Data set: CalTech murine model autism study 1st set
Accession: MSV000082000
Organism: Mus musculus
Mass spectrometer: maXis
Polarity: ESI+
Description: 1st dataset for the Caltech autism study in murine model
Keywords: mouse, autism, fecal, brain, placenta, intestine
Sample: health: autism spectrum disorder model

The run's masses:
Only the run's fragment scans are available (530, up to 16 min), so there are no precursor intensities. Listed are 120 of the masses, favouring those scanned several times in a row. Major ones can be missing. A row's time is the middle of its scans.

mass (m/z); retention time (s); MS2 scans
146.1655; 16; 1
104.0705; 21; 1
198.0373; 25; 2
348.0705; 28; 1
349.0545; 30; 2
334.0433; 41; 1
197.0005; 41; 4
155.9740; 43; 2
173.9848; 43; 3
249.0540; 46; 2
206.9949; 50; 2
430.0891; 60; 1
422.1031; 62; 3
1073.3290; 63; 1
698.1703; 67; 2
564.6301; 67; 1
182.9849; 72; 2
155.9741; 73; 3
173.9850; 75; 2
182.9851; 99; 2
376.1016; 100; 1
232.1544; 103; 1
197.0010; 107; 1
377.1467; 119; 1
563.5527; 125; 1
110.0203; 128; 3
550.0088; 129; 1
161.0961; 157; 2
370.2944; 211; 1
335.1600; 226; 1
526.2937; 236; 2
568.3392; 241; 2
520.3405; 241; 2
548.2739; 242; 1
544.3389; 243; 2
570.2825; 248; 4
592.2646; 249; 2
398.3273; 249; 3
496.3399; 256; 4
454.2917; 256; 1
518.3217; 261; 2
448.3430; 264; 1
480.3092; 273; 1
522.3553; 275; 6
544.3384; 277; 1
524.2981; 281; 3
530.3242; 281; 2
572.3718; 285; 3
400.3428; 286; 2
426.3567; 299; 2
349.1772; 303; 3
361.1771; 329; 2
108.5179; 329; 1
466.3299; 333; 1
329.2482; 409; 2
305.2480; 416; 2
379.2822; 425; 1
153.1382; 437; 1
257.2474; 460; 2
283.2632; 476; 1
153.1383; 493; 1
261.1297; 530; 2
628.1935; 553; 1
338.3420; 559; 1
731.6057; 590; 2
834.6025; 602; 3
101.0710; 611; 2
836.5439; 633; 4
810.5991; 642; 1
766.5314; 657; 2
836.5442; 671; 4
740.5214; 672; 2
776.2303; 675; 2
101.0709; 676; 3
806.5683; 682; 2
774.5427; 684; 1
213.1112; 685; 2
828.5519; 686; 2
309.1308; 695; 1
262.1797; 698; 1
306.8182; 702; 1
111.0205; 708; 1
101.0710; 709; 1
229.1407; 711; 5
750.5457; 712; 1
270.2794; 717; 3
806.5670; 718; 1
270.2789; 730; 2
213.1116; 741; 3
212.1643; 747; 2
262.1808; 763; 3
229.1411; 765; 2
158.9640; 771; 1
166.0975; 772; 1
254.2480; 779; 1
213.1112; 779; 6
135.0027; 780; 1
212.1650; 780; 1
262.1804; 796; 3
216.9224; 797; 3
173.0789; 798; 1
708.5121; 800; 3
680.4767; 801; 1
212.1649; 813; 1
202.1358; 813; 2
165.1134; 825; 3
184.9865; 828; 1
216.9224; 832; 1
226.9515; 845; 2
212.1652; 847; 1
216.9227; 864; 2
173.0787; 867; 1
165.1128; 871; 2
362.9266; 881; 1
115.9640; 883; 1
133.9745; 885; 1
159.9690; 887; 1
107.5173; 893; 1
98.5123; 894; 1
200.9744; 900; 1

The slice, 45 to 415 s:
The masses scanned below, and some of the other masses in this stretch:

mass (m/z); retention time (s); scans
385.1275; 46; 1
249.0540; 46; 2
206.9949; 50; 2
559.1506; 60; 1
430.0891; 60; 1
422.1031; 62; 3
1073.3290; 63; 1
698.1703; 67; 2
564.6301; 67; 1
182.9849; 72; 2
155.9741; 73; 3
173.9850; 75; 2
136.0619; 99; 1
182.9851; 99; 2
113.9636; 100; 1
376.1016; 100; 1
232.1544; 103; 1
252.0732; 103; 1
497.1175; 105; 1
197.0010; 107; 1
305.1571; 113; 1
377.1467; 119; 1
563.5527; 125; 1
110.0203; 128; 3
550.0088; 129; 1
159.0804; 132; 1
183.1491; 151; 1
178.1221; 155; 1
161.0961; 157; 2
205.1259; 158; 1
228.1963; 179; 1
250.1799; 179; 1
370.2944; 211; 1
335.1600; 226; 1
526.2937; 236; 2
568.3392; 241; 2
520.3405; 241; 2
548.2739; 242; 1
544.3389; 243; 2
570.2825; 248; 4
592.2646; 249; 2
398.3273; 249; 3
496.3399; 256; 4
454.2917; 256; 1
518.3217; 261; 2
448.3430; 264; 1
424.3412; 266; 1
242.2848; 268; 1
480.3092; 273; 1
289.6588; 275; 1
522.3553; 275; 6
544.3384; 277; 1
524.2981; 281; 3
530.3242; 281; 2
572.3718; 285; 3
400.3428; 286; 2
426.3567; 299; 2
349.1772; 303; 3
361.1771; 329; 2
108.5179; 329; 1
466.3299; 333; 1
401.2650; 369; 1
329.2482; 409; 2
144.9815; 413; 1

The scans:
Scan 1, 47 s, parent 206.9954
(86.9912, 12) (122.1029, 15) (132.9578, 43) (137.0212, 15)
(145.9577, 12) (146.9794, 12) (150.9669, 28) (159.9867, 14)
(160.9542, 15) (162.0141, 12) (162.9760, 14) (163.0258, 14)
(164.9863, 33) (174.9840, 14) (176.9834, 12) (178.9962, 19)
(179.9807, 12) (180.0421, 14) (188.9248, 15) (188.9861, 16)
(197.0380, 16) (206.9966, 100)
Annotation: Losses from the precursor: CH2O to 176.9834, C2H6O to 160.9542. No confident formula. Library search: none.

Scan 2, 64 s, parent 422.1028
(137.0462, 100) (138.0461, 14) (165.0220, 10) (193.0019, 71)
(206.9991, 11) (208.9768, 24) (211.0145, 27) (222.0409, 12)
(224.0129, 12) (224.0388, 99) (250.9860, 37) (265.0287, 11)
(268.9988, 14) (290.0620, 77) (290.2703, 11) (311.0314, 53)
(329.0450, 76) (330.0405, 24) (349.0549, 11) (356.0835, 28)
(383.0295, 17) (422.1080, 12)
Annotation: Losses from the precursor: C5H8O4 to 290.0620. No confident formula. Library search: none.

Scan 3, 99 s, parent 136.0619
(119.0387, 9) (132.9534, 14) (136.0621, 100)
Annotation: The ion is C5H6N5+. A better scan would help confirm this.

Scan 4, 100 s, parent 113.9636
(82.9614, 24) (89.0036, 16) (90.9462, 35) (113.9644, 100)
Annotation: Probably not a sample metabolite as such: iron adduct ion, FeC2H4NO+. A better scan would help confirm this.

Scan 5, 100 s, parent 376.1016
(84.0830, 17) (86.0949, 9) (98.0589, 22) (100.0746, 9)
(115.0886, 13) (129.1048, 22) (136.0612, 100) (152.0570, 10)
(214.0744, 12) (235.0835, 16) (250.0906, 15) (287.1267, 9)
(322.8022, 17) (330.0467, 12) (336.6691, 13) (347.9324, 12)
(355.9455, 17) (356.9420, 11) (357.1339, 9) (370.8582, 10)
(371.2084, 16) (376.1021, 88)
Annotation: Losses from the precursor: C2H8NO4P to 235.0835. The ion is C12H19N5O7P+. A better scan would help confirm this.

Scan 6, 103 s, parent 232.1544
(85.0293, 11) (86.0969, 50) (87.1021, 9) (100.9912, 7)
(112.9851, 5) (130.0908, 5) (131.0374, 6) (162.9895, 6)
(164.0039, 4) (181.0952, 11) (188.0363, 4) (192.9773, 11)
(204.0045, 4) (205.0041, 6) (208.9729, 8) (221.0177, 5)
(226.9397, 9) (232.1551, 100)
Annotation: Losses from the precursor: C6H10O4 to 86.0969. Ion formula probably C11H22NO4+.

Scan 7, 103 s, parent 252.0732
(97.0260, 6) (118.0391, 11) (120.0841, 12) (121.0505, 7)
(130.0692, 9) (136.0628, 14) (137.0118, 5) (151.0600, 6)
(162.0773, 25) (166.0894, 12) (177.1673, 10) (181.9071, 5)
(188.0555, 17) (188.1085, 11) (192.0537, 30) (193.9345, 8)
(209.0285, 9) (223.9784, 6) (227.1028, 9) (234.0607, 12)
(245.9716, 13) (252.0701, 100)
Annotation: Losses from the precursor: CH2O2 + H2O to 188.0555. Ion formula probably C9H10N5O4+.

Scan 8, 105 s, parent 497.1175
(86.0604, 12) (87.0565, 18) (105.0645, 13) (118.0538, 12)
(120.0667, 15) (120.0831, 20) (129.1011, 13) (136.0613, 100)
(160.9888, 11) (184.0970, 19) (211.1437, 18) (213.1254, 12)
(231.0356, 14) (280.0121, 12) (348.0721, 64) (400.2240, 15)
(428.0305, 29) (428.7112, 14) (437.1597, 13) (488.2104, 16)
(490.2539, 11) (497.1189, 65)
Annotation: Ion C18H22N6O9P+, likely [M+H]+ of C18H21N6O9P; structure open.
Structure candidates for C18H21N6O9P [M+H]+, most likely first:
  2-Amino-3-hydroxy-4-methylbenzoyl-AMP, Cc1ccc(C(=O)OP(=O)(O)OCC2OC(n3cnc4c(N)ncnc43)C(O)C2O)c(N)c1O, p=0.48
  Cc1ncc(COP(=O)(O)OC2C(CO)OC(n3cnc4c(N)ncnc43)C2O)c(C=O)c1O, p=0.06
  something else, p=0.46

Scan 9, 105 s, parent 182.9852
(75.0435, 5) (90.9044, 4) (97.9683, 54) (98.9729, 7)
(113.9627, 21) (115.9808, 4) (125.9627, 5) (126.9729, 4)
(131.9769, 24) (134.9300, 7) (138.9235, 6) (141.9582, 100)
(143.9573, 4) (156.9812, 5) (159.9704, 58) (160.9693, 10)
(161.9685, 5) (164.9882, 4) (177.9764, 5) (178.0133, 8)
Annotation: Reads as inorganic or metal-containing ion.

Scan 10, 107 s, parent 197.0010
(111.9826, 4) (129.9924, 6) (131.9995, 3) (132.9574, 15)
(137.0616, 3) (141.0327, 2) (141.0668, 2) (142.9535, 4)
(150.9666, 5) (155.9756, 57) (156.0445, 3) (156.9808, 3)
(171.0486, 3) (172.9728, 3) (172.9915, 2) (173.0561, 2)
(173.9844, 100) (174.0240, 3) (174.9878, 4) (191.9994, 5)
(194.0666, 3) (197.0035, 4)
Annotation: Reads as inorganic or metal-containing ion.

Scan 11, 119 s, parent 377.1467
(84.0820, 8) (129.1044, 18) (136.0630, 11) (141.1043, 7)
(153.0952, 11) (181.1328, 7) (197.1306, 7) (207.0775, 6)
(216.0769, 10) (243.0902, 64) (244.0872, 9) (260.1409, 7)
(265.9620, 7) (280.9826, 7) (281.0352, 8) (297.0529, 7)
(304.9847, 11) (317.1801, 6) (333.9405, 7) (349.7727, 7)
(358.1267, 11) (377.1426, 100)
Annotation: Ion formula probably C20H22N2NaO4+.

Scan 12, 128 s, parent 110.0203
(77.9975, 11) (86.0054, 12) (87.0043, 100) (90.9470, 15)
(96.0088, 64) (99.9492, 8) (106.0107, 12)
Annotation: Reads as inorganic or metal-containing ion.

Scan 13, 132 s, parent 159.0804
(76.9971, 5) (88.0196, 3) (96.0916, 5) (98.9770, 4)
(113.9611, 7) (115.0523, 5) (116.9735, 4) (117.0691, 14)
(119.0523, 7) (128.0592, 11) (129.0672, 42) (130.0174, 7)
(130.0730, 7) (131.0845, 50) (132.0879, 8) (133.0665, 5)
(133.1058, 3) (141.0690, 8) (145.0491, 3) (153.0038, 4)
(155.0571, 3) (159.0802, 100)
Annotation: Losses from the precursor: H2O to 141.0690, CO to 131.0845, C2H2O to 117.0691. Ion formula probably C11H11O+. A better scan would help confirm this.

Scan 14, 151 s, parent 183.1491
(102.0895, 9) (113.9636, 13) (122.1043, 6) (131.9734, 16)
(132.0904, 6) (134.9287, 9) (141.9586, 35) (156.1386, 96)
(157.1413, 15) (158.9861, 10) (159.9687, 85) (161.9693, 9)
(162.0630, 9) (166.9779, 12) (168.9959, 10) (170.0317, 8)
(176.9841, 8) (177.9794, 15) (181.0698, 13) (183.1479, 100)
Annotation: Losses from the precursor: HCN to 156.1386. Ion C10H19N2O+, likely [M+H]+ of C10H18N2O; structure open. Some main peaks are unassigned, so the spectrum may be mixed.

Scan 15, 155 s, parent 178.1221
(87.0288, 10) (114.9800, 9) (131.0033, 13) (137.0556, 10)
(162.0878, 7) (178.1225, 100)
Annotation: Ion formula probably C11H16NO+.

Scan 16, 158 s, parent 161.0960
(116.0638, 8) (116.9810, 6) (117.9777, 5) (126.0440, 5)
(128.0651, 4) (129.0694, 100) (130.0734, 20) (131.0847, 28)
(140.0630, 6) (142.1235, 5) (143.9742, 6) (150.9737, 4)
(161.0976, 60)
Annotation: Losses from the precursor: CH2O to 131.0847, CH4O to 129.0694. Low-mass fragments fit 131.0847 C10H11+, 129.0694 C10H9+. Tentative formulas, best first: C11H13O+ 0.52. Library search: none.

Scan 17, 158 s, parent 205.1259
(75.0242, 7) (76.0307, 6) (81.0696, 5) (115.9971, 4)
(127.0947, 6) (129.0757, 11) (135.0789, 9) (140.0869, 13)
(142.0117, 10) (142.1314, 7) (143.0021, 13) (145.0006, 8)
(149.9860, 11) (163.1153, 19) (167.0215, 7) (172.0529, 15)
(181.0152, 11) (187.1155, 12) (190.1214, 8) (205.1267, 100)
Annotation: Losses from the precursor: H2O to 187.1155, C2H2O to 163.1153. No confident formula. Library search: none.

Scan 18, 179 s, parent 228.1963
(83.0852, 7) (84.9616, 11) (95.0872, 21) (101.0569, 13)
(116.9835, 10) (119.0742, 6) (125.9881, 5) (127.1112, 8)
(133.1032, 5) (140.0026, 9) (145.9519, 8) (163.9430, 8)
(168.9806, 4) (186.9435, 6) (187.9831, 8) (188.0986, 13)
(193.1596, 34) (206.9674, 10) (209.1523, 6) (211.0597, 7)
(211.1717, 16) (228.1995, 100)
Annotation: Losses from the precursor: H2O + NH3 to 193.1596. Low-mass fragments fit 83.0852 C6H11+. No confident formula. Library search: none.

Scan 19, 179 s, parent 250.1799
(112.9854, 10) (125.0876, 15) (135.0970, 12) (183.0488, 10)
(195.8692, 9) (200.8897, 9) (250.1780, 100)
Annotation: Ion formula probably C15H24NO2+.

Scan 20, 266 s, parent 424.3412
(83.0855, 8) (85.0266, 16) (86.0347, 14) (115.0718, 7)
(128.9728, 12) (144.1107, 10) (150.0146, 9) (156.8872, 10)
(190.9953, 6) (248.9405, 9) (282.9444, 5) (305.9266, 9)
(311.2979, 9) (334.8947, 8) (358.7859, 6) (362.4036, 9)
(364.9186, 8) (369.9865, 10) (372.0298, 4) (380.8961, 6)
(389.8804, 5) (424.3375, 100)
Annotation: The ion is C25H46NO4+. A better scan would help confirm this.

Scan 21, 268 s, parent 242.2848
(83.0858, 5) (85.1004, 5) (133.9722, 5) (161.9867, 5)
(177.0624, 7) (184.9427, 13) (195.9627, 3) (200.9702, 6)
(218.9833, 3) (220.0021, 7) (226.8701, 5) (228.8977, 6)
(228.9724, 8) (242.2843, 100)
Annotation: Ion formula probably C16H36N+. A better scan would help confirm this.

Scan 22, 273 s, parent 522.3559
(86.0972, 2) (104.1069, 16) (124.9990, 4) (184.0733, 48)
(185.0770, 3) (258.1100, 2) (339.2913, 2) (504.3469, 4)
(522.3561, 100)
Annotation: Fragments are those of a lysophosphatidylcholine. Mass fits LPC 18:1, C26H52NO7P, as [M+H]+.

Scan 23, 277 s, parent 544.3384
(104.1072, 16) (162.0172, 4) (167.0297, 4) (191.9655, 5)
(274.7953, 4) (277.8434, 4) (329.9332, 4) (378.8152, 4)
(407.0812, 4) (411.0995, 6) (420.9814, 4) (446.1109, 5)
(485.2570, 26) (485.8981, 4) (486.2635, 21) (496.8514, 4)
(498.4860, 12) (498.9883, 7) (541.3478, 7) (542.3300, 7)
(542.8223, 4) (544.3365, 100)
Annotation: Comes out with scan 22, and the two masses fit one molecule, C26H52NO7P, as [M+H]+ there and [M+Na]+ here. The ion is then C26H52NNaO7P+.

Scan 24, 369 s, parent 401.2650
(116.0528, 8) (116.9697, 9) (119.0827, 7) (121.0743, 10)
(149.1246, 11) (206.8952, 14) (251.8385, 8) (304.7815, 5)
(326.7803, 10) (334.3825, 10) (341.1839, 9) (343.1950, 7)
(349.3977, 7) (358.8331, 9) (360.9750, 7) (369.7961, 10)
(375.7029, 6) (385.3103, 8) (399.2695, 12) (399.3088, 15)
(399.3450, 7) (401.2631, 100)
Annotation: Ion formula probably C23H38NaO4+. Another ion of the same compound would help confirm this.

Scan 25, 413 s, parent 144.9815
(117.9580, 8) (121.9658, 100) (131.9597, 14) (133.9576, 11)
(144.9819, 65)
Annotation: Reads as inorganic or metal-containing ion.

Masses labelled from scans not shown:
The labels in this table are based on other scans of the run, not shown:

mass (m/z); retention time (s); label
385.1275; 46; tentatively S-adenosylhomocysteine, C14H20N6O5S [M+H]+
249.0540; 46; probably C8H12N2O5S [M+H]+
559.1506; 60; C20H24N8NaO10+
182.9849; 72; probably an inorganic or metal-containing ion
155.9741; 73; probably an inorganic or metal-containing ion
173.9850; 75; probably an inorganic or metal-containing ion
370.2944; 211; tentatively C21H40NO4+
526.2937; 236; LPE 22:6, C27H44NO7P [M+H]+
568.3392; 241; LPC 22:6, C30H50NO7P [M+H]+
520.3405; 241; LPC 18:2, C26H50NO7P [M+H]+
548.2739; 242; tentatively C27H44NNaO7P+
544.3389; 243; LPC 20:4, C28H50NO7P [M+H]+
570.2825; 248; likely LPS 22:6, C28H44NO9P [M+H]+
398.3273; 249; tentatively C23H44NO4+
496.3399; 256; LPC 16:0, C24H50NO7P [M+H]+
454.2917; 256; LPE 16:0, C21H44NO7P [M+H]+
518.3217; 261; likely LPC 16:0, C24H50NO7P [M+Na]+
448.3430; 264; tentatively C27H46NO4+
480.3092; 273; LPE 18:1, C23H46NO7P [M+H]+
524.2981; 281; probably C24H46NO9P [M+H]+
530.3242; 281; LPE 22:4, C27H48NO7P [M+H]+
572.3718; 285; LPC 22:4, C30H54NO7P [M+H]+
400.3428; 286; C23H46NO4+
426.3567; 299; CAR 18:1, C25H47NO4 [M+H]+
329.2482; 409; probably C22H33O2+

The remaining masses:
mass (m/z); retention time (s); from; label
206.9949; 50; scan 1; unlabelled
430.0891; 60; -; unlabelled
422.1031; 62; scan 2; unlabelled
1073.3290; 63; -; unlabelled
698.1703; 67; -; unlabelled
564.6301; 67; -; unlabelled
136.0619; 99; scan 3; probably C5H6N5+
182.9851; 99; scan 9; probably an inorganic or metal-containing ion
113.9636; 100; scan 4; probably an iron adduct ion
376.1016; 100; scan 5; probably C12H19N5O7P+
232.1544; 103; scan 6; tentatively C11H22NO4+
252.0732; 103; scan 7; tentatively C9H10N5O4+
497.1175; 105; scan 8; probably C18H21N6O9P [M+H]+
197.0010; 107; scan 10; probably an inorganic or metal-containing ion
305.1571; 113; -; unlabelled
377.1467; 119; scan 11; tentatively C20H22N2NaO4+
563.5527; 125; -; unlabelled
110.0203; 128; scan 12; probably an inorganic or metal-containing ion
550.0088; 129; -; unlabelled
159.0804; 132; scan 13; tentatively C11H11O+
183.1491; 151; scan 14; probably C10H18N2O [M+H]+ (the spectrum may be mixed)
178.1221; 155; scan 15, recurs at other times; tentatively C11H16NO+ (perhaps background, or a peak's tail)
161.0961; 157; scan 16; unlabelled
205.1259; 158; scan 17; unlabelled
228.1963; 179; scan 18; unlabelled
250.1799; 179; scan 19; tentatively C15H24NO2+
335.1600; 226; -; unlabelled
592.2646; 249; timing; probably [M+Na]+ of the molecule that gives 570.2825 (likely LPS 22:6)
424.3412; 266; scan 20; probably C25H46NO4+
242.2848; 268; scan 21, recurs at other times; tentatively C16H36N+ (perhaps background, or a peak's tail)
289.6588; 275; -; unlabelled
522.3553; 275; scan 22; LPC 18:1, C26H52NO7P [M+H]+
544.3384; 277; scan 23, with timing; probably [M+Na]+ of the molecule that gives 522.3553 (LPC 18:1)
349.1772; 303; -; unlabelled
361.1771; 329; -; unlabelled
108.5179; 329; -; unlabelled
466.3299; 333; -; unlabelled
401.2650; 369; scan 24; tentatively C23H38NaO4+
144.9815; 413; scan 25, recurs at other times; probably an inorganic or metal-containing ion (perhaps background, or a peak's tail)

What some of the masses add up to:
- At 248 s, 2 masses probably come from one molecule, likely LPS 22:6 (C28H44NO9P): 570.2825 [M+H]+ and 592.2646 [M+Na]+.
- At 275 s, 2 masses probably come from one molecule, LPC 18:1 (C26H52NO7P): 522.3553 [M+H]+ and 544.3384 [M+Na]+.